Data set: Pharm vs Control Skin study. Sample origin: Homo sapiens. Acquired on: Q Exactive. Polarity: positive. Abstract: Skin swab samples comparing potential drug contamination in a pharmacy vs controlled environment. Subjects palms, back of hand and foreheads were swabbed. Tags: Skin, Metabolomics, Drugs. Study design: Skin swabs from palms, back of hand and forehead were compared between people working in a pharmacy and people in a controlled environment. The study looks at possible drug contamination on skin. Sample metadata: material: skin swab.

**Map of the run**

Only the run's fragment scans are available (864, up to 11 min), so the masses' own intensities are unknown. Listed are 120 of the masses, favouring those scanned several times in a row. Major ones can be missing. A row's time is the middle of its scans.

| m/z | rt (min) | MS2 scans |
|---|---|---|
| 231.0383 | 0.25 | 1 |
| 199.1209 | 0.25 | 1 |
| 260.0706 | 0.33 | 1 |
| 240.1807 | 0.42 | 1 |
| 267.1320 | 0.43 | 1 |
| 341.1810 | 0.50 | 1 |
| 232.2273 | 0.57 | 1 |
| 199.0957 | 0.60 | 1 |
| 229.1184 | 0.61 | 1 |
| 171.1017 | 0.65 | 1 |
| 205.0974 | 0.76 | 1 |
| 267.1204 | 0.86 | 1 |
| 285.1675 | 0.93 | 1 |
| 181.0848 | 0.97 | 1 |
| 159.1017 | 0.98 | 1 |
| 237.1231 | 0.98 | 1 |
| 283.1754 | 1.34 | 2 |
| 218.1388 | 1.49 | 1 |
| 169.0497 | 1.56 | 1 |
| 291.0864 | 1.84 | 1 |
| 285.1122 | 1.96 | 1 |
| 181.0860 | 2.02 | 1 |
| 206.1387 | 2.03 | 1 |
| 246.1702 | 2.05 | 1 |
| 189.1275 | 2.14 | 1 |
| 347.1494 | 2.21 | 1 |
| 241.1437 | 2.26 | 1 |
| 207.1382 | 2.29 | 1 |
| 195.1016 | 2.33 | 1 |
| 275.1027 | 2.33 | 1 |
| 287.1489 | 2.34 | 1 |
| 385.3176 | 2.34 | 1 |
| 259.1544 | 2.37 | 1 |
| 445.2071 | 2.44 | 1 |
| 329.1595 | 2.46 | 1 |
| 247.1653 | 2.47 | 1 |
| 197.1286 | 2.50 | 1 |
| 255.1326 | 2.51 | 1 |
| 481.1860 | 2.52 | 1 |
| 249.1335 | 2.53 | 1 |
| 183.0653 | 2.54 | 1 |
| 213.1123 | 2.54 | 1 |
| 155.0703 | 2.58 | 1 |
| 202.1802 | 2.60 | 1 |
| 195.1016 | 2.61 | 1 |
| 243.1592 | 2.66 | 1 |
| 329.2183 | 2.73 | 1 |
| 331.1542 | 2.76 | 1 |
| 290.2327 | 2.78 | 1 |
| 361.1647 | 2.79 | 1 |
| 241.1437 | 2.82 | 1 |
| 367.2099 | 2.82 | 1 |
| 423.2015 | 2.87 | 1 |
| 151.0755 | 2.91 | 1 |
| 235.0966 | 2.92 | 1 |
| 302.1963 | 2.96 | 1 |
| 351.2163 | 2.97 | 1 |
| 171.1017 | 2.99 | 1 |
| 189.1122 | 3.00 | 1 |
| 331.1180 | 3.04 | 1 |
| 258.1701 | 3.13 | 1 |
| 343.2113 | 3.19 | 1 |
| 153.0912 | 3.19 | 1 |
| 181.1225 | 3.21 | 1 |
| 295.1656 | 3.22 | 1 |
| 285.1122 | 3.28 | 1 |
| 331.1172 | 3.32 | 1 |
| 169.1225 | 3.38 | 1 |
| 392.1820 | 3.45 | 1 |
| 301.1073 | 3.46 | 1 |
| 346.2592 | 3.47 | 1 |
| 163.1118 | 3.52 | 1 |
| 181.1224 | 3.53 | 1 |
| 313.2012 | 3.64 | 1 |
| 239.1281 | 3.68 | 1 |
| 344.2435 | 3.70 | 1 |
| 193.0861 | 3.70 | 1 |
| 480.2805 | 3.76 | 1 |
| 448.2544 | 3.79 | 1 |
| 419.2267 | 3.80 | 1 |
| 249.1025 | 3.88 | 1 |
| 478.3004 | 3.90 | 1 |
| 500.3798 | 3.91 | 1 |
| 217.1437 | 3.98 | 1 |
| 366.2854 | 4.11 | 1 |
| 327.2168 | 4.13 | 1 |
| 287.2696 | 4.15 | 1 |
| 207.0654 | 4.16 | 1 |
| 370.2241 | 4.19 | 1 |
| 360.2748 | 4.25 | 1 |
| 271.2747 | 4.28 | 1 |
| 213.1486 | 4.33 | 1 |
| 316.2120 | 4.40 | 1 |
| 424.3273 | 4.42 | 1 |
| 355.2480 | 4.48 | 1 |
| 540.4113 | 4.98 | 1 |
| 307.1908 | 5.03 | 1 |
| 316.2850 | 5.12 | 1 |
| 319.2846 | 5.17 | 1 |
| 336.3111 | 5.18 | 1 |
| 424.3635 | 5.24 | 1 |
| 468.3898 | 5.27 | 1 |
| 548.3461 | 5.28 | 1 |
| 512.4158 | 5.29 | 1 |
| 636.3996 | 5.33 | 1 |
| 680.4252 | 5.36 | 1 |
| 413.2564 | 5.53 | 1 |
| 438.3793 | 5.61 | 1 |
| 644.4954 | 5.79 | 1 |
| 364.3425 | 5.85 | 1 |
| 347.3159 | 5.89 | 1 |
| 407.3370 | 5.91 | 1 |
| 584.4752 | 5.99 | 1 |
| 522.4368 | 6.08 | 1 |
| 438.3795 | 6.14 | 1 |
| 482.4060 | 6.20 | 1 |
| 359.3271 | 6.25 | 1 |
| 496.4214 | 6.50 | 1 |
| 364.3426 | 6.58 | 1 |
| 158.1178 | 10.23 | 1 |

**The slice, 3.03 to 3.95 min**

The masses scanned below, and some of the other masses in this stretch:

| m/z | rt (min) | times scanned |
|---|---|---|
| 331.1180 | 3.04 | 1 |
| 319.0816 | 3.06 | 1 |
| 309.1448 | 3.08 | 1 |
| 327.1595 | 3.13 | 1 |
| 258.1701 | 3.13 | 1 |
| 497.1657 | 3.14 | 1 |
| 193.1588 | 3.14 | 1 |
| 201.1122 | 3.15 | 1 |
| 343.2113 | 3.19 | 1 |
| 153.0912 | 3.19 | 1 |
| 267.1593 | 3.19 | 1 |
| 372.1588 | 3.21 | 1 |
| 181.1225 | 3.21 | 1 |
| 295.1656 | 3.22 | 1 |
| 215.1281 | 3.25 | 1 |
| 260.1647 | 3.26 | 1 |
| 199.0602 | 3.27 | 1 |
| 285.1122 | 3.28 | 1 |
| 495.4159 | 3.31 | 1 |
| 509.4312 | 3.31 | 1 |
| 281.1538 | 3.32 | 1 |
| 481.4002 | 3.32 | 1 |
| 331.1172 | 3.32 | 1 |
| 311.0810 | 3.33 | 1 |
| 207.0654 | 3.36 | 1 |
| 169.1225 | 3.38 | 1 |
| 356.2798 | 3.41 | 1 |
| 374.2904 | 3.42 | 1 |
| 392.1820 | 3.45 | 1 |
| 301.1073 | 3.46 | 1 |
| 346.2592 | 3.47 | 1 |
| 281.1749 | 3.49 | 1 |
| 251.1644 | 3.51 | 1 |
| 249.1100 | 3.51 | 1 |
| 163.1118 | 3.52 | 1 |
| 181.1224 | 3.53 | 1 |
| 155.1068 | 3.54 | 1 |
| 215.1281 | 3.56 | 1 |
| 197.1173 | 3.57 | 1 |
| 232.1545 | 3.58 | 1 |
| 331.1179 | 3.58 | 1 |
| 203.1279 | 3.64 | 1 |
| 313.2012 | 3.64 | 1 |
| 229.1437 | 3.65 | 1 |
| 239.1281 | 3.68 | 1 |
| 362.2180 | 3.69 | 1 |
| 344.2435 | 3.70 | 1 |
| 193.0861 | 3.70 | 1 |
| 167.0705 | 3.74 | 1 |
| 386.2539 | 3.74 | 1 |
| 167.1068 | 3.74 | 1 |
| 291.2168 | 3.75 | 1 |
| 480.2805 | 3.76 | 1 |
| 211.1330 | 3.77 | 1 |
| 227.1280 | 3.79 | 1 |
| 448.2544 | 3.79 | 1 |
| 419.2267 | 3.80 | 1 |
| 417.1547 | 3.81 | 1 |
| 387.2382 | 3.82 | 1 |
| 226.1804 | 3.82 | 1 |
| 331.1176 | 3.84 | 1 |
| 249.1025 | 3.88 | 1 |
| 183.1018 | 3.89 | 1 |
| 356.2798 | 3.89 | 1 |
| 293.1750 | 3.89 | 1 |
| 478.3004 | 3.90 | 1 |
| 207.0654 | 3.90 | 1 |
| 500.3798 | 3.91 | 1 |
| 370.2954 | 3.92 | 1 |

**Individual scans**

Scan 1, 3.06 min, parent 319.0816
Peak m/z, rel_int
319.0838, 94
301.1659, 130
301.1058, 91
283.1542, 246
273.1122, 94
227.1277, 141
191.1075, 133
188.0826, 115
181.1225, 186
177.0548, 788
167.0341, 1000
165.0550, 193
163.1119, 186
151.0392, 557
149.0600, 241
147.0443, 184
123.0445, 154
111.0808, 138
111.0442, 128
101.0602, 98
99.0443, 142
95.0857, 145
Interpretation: Ion C16H15O7+, likely [M+H]+ of C16H14O7; structure open. Estimated probability 0.96.
Annotated peaks: 319.0838 = C16H15O7+ precursor; 188.0826 = C12H12O2+•; 177.0548 = C10H9O3+; 167.0341 = C8H7O4+; 165.0550 = C9H9O3+; 151.0392 = C8H7O3+; 149.0600 = C9H9O2+; 147.0443 = C9H7O2+; 123.0445 = C7H7O2+; 111.0442 = C6H7O2+; 101.0602 = C5H9O2+; 99.0443 = C5H7O2+
Chance of each structure for C16H14O7 [M+H]+: O=Cc1c(O)cc(O)c2c1OC(c1ccc(O)c(O)c1)C(O)C2: 0.07; O=Cc1c(O)cc2c(c1O)CC(O)C(c1ccc(O)c(O)c1)O2: 0.03; not listed: 0.90

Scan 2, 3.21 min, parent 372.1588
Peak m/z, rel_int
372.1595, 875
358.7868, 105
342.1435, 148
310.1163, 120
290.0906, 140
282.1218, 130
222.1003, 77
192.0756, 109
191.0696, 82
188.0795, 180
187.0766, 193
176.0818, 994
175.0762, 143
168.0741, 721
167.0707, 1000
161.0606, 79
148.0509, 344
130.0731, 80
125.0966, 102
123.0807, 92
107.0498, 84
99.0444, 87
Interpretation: The ion is C19H23ClN5O+.

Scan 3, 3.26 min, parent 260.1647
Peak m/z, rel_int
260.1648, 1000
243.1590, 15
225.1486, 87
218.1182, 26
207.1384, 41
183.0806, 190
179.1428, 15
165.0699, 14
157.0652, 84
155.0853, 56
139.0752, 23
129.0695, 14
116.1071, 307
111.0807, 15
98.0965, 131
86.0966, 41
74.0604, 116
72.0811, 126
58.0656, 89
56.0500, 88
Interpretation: Ion C16H22NO2+, likely [M+H]+ of C16H21NO2; structure open. Estimated probability 0.99. Class: Naphthalenes.
Annotated peaks: 260.1648 = C16H22NO2+ precursor; 218.1182 = C13H16NO2+; 207.1384 = C13H19O2+; 183.0806 = C13H11O+; 179.1428 = C12H19O+; 165.0699 = C13H9+; 157.0652 = C11H9O+; 155.0853 = C12H11+; 139.0752 = C8H11O2+; 129.0695 = C10H9+; 116.1071 = C6H14NO+; 111.0807 = C7H11O+; 98.0965 = C6H12N+; 86.0966 = C5H12N+; 74.0604 = C3H8NO+; 72.0811 = C4H10N+; 58.0656 = C3H8N+; 56.0500 = C3H6N+

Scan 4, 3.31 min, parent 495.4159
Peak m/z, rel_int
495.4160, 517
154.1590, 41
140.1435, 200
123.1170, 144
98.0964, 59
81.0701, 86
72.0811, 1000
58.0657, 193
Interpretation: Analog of Bis(2,2,6,6-tetramethyl-4-piperidyl)sebacate (CC1(C)CC(OC(=O)CCCCCCCCC(=O)OC2CC(C)(C)NC(C)(C)C2)CC(C)(C)N1); mass difference +14.0157, +CH2. Formula C29H54N2O4, [M+H]+. Reads as one more CH2 (methylated form or homolog). The link is tentative.
Annotated peaks: 495.4160 = C29H55N2O4+ precursor; 154.1590 = C10H20N+; 140.1435 = C9H18N+; 123.1170 = C9H15+; 98.0964 = C6H12N+; 81.0701 = C6H9+; 72.0811 = C4H10N+; 58.0657 = C3H8N+

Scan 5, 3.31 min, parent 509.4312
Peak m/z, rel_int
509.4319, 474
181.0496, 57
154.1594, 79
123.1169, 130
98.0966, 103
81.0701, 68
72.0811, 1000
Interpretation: [M+H]+ of Bis(1,2,2,6,6-pentamethyl-4-piperidyl) sebacate (C30H56N2O4); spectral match. CN1C(C)(C)CC(OC(=O)CCCCCCCCC(=O)OC2CC(C)(C)N(C)C(C)(C)C2)CC1(C)C.
Annotated peaks: 509.4319 = C30H57N2O4+ precursor; 154.1594 = C10H20N+; 123.1169 = C9H15+; 98.0966 = C6H12N+; 81.0701 = C6H9+; 72.0811 = C4H10N+

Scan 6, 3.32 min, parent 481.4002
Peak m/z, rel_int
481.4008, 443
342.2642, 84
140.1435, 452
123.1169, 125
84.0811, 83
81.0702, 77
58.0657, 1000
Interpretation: Bis(2,2,6,6-tetramethyl-4-piperidyl)sebacate, C28H52N2O4, [M+H]+, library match (level 2). SMILES C(CCCCCCCC(=O)OC1CC(C)(C)NC(C)(C)C1)C(=O)OC1CC(C)(C)NC(C)(C)C1. Belongs to Fatty Acyls.
Annotated peaks: 481.4008 = C28H53N2O4+ precursor; 342.2642 = C19H36NO4+; 140.1435 = C9H18N+; 123.1169 = C9H15+; 84.0811 = C5H10N+ tetrahydropyridinium (piperidine type); 81.0702 = C6H9+; 58.0657 = C3H8N+

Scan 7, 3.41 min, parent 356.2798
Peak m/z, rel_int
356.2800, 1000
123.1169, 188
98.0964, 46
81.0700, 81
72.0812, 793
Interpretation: The ion is C20H38NO4+. Estimated probability 1.00.
Annotated peaks: 356.2800 = C20H38NO4+ precursor; 123.1169 = C9H15+; 98.0964 = C6H12N+; 81.0700 = C6H9+; 72.0812 = C4H10N+

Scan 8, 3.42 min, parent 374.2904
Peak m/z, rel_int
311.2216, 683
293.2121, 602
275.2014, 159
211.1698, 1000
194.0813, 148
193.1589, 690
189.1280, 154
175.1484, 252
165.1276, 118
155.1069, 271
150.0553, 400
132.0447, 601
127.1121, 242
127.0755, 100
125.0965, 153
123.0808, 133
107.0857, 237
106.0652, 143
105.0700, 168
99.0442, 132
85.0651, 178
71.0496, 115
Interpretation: The ion is C20H40NO5+. Another ion of the same compound would help confirm this. Estimated probability 0.93.
Annotated peaks: 311.2216 = C18H31O4+; 293.2121 = C18H29O3+; 275.2014 = C18H27O2+; 211.1698 = C13H23O2+; 193.1589 = C13H21O+; 189.1280 = C13H17O+; 175.1484 = C13H19+; 165.1276 = C11H17O+; 155.1069 = C9H15O2+; 150.0553 = C8H8NO2+; 132.0447 = C8H6NO+; 127.1121 = C8H15O+; 127.0755 = C7H11O2+; 125.0965 = C8H13O+; 123.0808 = C8H11O+; 107.0857 = C8H11+; 106.0652 = C7H8N+; 105.0700 = C8H9+; 99.0442 = C5H7O2+; 85.0651 = C5H9O+; 71.0496 = C4H7O+

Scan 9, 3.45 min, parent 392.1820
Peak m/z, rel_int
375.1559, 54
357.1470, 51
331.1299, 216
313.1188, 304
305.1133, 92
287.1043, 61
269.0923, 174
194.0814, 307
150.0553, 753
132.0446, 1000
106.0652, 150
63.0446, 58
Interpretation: Ion C19H26N3O6+, likely [M+H]+ of C19H25N3O6; structure open. Estimated probability 0.73.
Annotated peaks: 375.1559 = C19H23N2O6+; 331.1299 = C17H19N2O5+; 313.1188 = C17H17N2O4+; 305.1133 = C15H17N2O5+; 194.0814 = C10H12NO3+; 150.0553 = C8H8NO2+; 132.0446 = C8H6NO+; 106.0652 = C7H8N+; 63.0446 = C2H7O2+

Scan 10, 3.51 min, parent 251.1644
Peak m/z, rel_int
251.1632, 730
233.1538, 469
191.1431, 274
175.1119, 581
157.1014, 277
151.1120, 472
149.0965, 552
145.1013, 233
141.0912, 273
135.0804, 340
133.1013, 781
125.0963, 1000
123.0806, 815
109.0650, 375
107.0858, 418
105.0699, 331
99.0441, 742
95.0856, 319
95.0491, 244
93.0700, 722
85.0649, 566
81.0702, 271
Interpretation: The ion is C15H23O3+. Estimated probability 1.00.
Annotated peaks: 251.1632 = C15H23O3+ precursor; 233.1538 = C15H21O2+; 191.1431 = C13H19O+; 175.1119 = C12H15O+; 157.1014 = C12H13+; 151.1120 = C10H15O+; 149.0965 = C10H13O+; 145.1013 = C11H13+; 141.0912 = C8H13O2+; 135.0804 = C9H11O+; 133.1013 = C10H13+; 125.0963 = C8H13O+; 123.0806 = C8H11O+; 109.0650 = C7H9O+; 107.0858 = C8H11+; 105.0699 = C8H9+; 99.0441 = C5H7O2+; 95.0856 = C7H11+; 95.0491 = C6H7O+; 93.0700 = C7H9+; 85.0649 = C5H9O+; 81.0702 = C6H9+

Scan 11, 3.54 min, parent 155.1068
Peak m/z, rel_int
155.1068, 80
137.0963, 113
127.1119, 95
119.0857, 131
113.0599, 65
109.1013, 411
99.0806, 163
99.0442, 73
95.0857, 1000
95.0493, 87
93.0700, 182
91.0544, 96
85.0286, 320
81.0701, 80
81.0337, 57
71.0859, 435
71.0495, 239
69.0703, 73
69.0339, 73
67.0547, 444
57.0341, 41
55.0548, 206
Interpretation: The ion is C9H15O2+. Estimated probability 1.00.
Annotated peaks: 155.1068 = C9H15O2+ precursor; 137.0963 = C9H13O+; 127.1119 = C8H15O+; 119.0857 = C9H11+; 113.0599 = C6H9O2+; 109.1013 = C8H13+; 99.0806 = C6H11O+; 99.0442 = C5H7O2+; 95.0857 = C7H11+; 95.0493 = C6H7O+; 93.0700 = C7H9+; 91.0544 = C7H7+; 85.0286 = C4H5O2+; 81.0701 = C6H9+; 81.0337 = C5H5O+; 71.0859 = C5H11+; 71.0495 = C4H7O+; 69.0703 = C5H9+; 69.0339 = C4H5O+; 67.0547 = C5H7+; 57.0341 = C3H5O+; 55.0548 = C4H7+

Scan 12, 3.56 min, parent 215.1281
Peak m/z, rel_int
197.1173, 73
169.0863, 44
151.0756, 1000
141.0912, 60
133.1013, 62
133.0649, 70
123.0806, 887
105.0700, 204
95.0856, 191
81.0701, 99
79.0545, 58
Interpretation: The ion is C11H19O4+. Estimated probability 1.00. Class: Fatty Acyls. May be an in-source fragment.
Annotated peaks: 197.1173 = C11H17O3+; 169.0863 = C9H13O3+; 151.0756 = C9H11O2+; 141.0912 = C8H13O2+; 133.1013 = C10H13+; 133.0649 = C9H9O+; 123.0806 = C8H11O+; 105.0700 = C8H9+; 95.0856 = C7H11+; 81.0701 = C6H9+; 79.0545 = C6H7+

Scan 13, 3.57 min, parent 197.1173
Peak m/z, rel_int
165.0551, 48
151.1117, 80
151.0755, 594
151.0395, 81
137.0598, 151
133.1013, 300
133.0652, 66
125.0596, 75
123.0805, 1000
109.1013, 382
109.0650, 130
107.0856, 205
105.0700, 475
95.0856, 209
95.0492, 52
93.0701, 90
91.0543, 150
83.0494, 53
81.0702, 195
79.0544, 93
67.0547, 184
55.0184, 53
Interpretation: The ion is C11H17O3+. Estimated probability 1.00.
Annotated peaks: 151.1117 = C10H15O+; 151.0755 = C9H11O2+; 137.0598 = C8H9O2+; 133.1013 = C10H13+; 133.0652 = C9H9O+; 125.0596 = C7H9O2+; 123.0805 = C8H11O+; 109.1013 = C8H13+; 109.0650 = C7H9O+; 107.0856 = C8H11+; 105.0700 = C8H9+; 95.0856 = C7H11+; 95.0492 = C6H7O+; 93.0701 = C7H9+; 91.0543 = C7H7+; 83.0494 = C5H7O+; 81.0702 = C6H9+; 79.0544 = C6H7+; 67.0547 = C5H7+; 55.0184 = C3H3O+

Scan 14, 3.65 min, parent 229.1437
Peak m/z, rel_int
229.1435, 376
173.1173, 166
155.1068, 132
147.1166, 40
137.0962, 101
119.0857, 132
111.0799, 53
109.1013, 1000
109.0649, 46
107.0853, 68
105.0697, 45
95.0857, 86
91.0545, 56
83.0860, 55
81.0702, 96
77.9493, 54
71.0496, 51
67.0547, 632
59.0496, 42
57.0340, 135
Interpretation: Ion C12H21O4+, likely [M+H]+ of C12H20O4; structure open. Estimated probability 0.95.
Annotated peaks: 229.1435 = C12H21O4+ precursor; 173.1173 = C9H17O3+; 155.1068 = C9H15O2+; 147.1166 = C11H15+; 137.0962 = C9H13O+; 119.0857 = C9H11+; 111.0799 = C7H11O+; 109.1013 = C8H13+; 109.0649 = C7H9O+; 107.0853 = C8H11+; 105.0697 = C8H9+; 95.0857 = C7H11+; 91.0545 = C7H7+; 83.0860 = C6H11+; 81.0702 = C6H9+; 71.0496 = C4H7O+; 67.0547 = C5H7+; 59.0496 = C3H7O+; 57.0340 = C3H5O+

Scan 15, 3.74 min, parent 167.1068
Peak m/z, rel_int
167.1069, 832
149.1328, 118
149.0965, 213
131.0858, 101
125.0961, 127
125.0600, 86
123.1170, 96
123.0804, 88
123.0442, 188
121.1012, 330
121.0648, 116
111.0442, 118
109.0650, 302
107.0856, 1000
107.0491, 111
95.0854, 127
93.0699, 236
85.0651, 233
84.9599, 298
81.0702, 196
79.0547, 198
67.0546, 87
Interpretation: The ion is C10H15O2+. Estimated probability 1.00.
Annotated peaks: 167.1069 = C10H15O2+ precursor; 149.0965 = C10H13O+; 131.0858 = C10H11+; 125.0961 = C8H13O+; 125.0600 = C7H9O2+; 123.1170 = C9H15+; 123.0804 = C8H11O+; 123.0442 = C7H7O2+; 121.1012 = C9H13+; 121.0648 = C8H9O+; 111.0442 = C6H7O2+; 109.0650 = C7H9O+; 107.0856 = C8H11+; 107.0491 = C7H7O+; 95.0854 = C7H11+; 93.0699 = C7H9+; 85.0651 = C5H9O+; 81.0702 = C6H9+; 79.0547 = C6H7+; 67.0546 = C5H7+

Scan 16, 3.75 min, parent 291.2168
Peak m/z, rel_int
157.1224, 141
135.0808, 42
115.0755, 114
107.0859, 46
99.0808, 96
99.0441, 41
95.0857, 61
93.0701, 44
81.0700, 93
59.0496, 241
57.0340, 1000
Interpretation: The ion is C15H31O5+. May be an in-source fragment. Estimated probability 0.99.
Annotated peaks: 157.1224 = C9H17O2+; 135.0808 = C9H11O+; 115.0755 = C6H11O2+; 107.0859 = C8H11+; 99.0808 = C6H11O+; 99.0441 = C5H7O2+; 95.0857 = C7H11+; 93.0701 = C7H9+; 81.0700 = C6H9+; 59.0496 = C3H7O+; 57.0340 = C3H5O+

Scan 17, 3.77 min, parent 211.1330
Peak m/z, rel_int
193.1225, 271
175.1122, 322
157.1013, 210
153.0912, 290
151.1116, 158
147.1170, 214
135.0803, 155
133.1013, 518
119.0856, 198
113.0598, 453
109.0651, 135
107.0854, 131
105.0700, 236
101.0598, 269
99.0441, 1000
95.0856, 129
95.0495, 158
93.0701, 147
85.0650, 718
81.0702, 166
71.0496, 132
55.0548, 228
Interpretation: The ion is C12H19O3+. Estimated probability 1.00.
Annotated peaks: 193.1225 = C12H17O2+; 175.1122 = C12H15O+; 157.1013 = C12H13+; 153.0912 = C9H13O2+; 151.1116 = C10H15O+; 147.1170 = C11H15+; 135.0803 = C9H11O+; 133.1013 = C10H13+; 119.0856 = C9H11+; 113.0598 = C6H9O2+; 109.0651 = C7H9O+; 107.0854 = C8H11+; 105.0700 = C8H9+; 101.0598 = C5H9O2+; 99.0441 = C5H7O2+; 95.0856 = C7H11+; 95.0495 = C6H7O+; 93.0701 = C7H9+; 85.0650 = C5H9O+; 81.0702 = C6H9+; 71.0496 = C4H7O+; 55.0548 = C4H7+

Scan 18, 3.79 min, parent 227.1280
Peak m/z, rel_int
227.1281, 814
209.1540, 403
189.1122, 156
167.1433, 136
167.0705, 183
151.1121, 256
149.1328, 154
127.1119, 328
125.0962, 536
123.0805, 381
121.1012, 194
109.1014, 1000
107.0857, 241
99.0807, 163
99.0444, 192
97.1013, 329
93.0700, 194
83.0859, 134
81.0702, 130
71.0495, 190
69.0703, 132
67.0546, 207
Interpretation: The ion is C12H19O4+. May be an in-source fragment. Estimated probability 1.00.
Annotated peaks: 227.1281 = C12H19O4+ precursor; 189.1122 = C9H17O4+; 167.0705 = C9H11O3+; 151.1121 = C10H15O+; 149.1328 = C11H17+; 127.1119 = C8H15O+; 125.0962 = C8H13O+; 123.0805 = C8H11O+; 121.1012 = C9H13+; 109.1014 = C8H13+; 107.0857 = C8H11+; 99.0807 = C6H11O+; 99.0444 = C5H7O2+; 97.1013 = C7H13+; 93.0700 = C7H9+; 83.0859 = C6H11+; 81.0702 = C6H9+; 71.0495 = C4H7O+; 69.0703 = C5H9+; 67.0546 = C5H7+

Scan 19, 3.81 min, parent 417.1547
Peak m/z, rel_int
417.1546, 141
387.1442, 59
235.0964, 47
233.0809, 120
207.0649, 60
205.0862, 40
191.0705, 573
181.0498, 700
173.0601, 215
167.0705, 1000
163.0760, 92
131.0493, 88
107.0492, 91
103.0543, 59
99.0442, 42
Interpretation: The ion is C22H25O8+. Estimated probability 1.00. Class: Furanoid lignans.
Annotated peaks: 417.1546 = C22H25O8+ precursor; 387.1442 = C21H23O7+; 235.0964 = C13H15O4+; 233.0809 = C13H13O4+; 207.0649 = C11H11O4+; 205.0862 = C12H13O3+; 191.0705 = C11H11O3+; 181.0498 = C9H9O4+; 173.0601 = C11H9O2+; 167.0705 = C9H11O3+; 163.0760 = C10H11O2+; 131.0493 = C9H7O+; 107.0492 = C7H7O+; 103.0543 = C8H7+; 99.0442 = C5H7O2+

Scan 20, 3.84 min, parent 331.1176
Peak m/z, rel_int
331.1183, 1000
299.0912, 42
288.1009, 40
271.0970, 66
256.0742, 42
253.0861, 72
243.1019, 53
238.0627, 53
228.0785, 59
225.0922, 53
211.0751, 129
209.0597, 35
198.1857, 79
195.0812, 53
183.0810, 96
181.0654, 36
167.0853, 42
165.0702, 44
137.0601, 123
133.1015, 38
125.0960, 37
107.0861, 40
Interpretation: Ion C18H19O6+, likely [M+H]+ of C18H18O6; structure open. Estimated probability 0.79.
Annotated peaks: 331.1183 = C18H19O6+ precursor; 299.0912 = C17H15O5+; 271.0970 = C16H15O4+; 256.0742 = C15H12O4+•; 253.0861 = C16H13O3+; 243.1019 = C15H15O3+; 238.0627 = C15H10O3+•; 228.0785 = C14H12O3+•; 225.0922 = C15H13O2+; 211.0751 = C14H11O2+; 209.0597 = C14H9O2+; 195.0812 = C14H11O+; 183.0810 = C13H11O+; 181.0654 = C13H9O+; 167.0853 = C13H11+; 165.0702 = C13H9+; 137.0601 = C8H9O2+; 133.1015 = C10H13+; 125.0960 = C8H13O+; 107.0861 = C8H11+

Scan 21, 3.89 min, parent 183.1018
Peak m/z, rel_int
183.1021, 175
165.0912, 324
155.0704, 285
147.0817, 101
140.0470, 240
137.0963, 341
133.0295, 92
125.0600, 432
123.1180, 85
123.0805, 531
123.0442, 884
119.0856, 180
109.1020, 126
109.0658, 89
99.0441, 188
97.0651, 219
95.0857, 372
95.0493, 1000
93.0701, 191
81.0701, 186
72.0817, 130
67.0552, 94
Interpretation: The ion is C10H15O3+. Estimated probability 1.00.
Annotated peaks: 183.1021 = C10H15O3+ precursor; 165.0912 = C10H13O2+; 155.0704 = C8H11O3+; 140.0470 = C7H8O3+•; 137.0963 = C9H13O+; 125.0600 = C7H9O2+; 123.0805 = C8H11O+; 123.0442 = C7H7O2+; 119.0856 = C9H11+; 109.1020 = C8H13+; 109.0658 = C7H9O+; 99.0441 = C5H7O2+; 97.0651 = C6H9O+; 95.0857 = C7H11+; 95.0493 = C6H7O+; 93.0701 = C7H9+; 81.0701 = C6H9+; 67.0552 = C5H7+

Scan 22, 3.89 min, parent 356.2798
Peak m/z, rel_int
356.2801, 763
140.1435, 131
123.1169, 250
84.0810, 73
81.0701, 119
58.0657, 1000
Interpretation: The ion is C20H38NO4+. Estimated probability 1.00. Class: Fatty Acyls.
Annotated peaks: 356.2801 = C20H38NO4+ precursor; 140.1435 = C9H18N+; 123.1169 = C9H15+; 84.0810 = C5H10N+; 81.0701 = C6H9+; 58.0657 = C3H8N+

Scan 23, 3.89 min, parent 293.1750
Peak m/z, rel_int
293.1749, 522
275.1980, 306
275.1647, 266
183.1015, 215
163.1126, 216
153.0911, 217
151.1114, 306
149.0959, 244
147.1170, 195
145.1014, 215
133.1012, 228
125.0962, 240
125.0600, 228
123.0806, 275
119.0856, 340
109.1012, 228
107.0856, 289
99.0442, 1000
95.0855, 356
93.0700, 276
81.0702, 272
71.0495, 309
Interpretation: The ion is C17H25O4+. Estimated probability 0.99.
Annotated peaks: 293.1749 = C17H25O4+ precursor; 275.1647 = C17H23O3+; 183.1015 = C10H15O3+; 163.1126 = C11H15O+; 153.0911 = C9H13O2+; 151.1114 = C10H15O+; 149.0959 = C10H13O+; 147.1170 = C11H15+; 145.1014 = C11H13+; 133.1012 = C10H13+; 125.0962 = C8H13O+; 125.0600 = C7H9O2+; 123.0806 = C8H11O+; 119.0856 = C9H11+; 109.1012 = C8H13+; 107.0856 = C8H11+; 99.0442 = C5H7O2+; 95.0855 = C7H11+; 93.0700 = C7H9+; 81.0702 = C6H9+; 71.0495 = C4H7O+

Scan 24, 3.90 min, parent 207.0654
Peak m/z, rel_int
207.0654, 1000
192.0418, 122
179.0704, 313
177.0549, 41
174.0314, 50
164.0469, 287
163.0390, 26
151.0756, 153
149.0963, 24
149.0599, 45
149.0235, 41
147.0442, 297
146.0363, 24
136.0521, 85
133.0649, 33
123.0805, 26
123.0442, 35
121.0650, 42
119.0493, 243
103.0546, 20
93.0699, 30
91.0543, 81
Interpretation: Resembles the [M+H-H2O]+ spectrum of 3,4-Dimethoxycinnamic acid (COc1ccc(C=CC(=O)O)cc1OC, m/z 191.0703); the precursor differs by +O. Ion formula C11H11O4+. The link is tentative.
Annotated peaks: 207.0654 = C11H11O4+ precursor; 192.0418 = C10H8O4+•; 179.0704 = C10H11O3+; 177.0549 = C10H9O3+; 164.0469 = C9H8O3+•; 163.0390 = C9H7O3+; 151.0756 = C9H11O2+; 149.0599 = C9H9O2+; 149.0235 = C8H5O3+; 147.0442 = C9H7O2+; 136.0521 = C8H8O2+•; 133.0649 = C9H9O+; 123.0442 = C7H7O2+; 121.0650 = C8H9O+; 119.0493 = C8H7O+; 103.0546 = C8H7+; 91.0543 = C7H7+

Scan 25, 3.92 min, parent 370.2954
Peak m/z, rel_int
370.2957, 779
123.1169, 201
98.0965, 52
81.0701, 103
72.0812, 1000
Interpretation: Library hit: Methyl 1,2,2,6,6-pentamethyl-4-piperidinyl sebacate; C21H39NO4; [M+H]+; O(C(=O)CCCCCCCCC(=O)OC)C1CC(C)(C)N(C)C(C)(C)C1.
Annotated peaks: 370.2957 = C21H40NO4+ precursor; 123.1169 = C9H15+; 98.0965 = C6H12N+; 81.0701 = C6H9+; 72.0812 = C4H10N+

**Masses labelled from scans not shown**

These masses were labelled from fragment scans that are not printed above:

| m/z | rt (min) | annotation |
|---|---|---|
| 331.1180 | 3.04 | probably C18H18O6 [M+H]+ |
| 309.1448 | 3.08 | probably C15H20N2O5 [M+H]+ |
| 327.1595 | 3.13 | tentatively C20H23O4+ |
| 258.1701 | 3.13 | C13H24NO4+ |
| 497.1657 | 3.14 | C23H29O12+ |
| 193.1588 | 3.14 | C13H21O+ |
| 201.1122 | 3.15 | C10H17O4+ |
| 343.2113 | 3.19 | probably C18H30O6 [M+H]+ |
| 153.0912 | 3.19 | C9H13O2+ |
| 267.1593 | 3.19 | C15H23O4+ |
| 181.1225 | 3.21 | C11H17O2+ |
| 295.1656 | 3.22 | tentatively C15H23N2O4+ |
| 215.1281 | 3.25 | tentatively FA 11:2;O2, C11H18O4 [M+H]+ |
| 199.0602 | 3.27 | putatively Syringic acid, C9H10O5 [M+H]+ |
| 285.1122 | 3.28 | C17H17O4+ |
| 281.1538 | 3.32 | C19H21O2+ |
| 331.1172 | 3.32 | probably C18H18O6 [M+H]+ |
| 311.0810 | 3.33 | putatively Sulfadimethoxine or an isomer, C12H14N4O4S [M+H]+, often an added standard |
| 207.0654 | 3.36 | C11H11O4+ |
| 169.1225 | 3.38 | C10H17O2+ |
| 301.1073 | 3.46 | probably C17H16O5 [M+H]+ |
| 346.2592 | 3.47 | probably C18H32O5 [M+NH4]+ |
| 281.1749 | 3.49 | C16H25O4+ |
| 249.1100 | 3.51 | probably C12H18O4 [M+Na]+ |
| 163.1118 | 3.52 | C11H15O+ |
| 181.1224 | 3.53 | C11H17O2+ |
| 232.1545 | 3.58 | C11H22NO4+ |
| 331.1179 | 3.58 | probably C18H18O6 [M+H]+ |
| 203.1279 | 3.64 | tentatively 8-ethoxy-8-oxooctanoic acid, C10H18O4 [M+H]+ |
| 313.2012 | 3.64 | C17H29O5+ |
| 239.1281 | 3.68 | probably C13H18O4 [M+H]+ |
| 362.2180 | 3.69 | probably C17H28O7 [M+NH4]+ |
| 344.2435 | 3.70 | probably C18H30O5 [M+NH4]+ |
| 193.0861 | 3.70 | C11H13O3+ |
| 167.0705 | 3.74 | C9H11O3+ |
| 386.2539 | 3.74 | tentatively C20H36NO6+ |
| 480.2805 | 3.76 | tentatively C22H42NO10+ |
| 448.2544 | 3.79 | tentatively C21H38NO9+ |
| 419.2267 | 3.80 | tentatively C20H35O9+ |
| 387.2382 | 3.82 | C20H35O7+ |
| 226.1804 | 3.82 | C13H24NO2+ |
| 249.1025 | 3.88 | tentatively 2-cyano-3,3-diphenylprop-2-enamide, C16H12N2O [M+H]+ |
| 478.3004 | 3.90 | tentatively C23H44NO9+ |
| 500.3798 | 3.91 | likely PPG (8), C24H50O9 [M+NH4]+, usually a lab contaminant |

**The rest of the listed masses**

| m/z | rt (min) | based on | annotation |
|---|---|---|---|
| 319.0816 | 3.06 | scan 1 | probably C16H14O7 [M+H]+ |
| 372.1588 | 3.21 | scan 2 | probably C19H23ClN5O+ |
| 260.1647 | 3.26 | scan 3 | probably C16H21NO2 [M+H]+ |
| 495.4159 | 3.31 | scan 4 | probably C29H54N2O4 [M+H]+ |
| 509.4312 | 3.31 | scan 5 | putatively Bis(1,2,2,6,6-pentamethyl-4-piperidyl) sebacate, C30H56N2O4 [M+H]+, usually a lab contaminant |
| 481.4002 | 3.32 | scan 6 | putatively Bis(2,2,6,6-tetramethyl-4-piperidyl)sebacate, C28H52N2O4 [M+H]+, usually a lab contaminant |
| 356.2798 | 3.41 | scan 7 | C20H38NO4+ |
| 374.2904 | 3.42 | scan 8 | probably C20H40NO5+ |
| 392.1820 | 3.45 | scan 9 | probably C19H25N3O6 [M+H]+ |
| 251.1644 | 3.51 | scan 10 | C15H23O3+ |
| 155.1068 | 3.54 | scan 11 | C9H15O2+ |
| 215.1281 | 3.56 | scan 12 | C11H19O4+ |
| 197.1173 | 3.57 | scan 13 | C11H17O3+ |
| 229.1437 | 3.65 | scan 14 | probably C12H20O4 [M+H]+ |
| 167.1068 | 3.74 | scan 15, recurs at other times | C10H15O2+ (perhaps background, or a peak's tail) |
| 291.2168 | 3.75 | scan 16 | C15H31O5+ |
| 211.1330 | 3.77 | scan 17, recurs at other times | C12H19O3+ (perhaps background, or a peak's tail) |
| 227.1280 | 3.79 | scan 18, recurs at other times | C12H19O4+ (perhaps background, or a peak's tail) |
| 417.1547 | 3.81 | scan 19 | C22H25O8+ |
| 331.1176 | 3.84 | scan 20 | probably C18H18O6 [M+H]+ |
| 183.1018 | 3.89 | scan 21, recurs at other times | C10H15O3+ (perhaps background, or a peak's tail) |
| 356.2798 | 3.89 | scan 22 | C20H38NO4+ |
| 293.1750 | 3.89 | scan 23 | C17H25O4+ |
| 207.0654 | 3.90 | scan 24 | C11H11O4+ |
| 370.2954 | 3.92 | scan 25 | putatively Methyl 1,2,2,6,6-pentamethyl-4-piperidinyl sebacate, C21H39NO4 [M+H]+, usually a lab contaminant |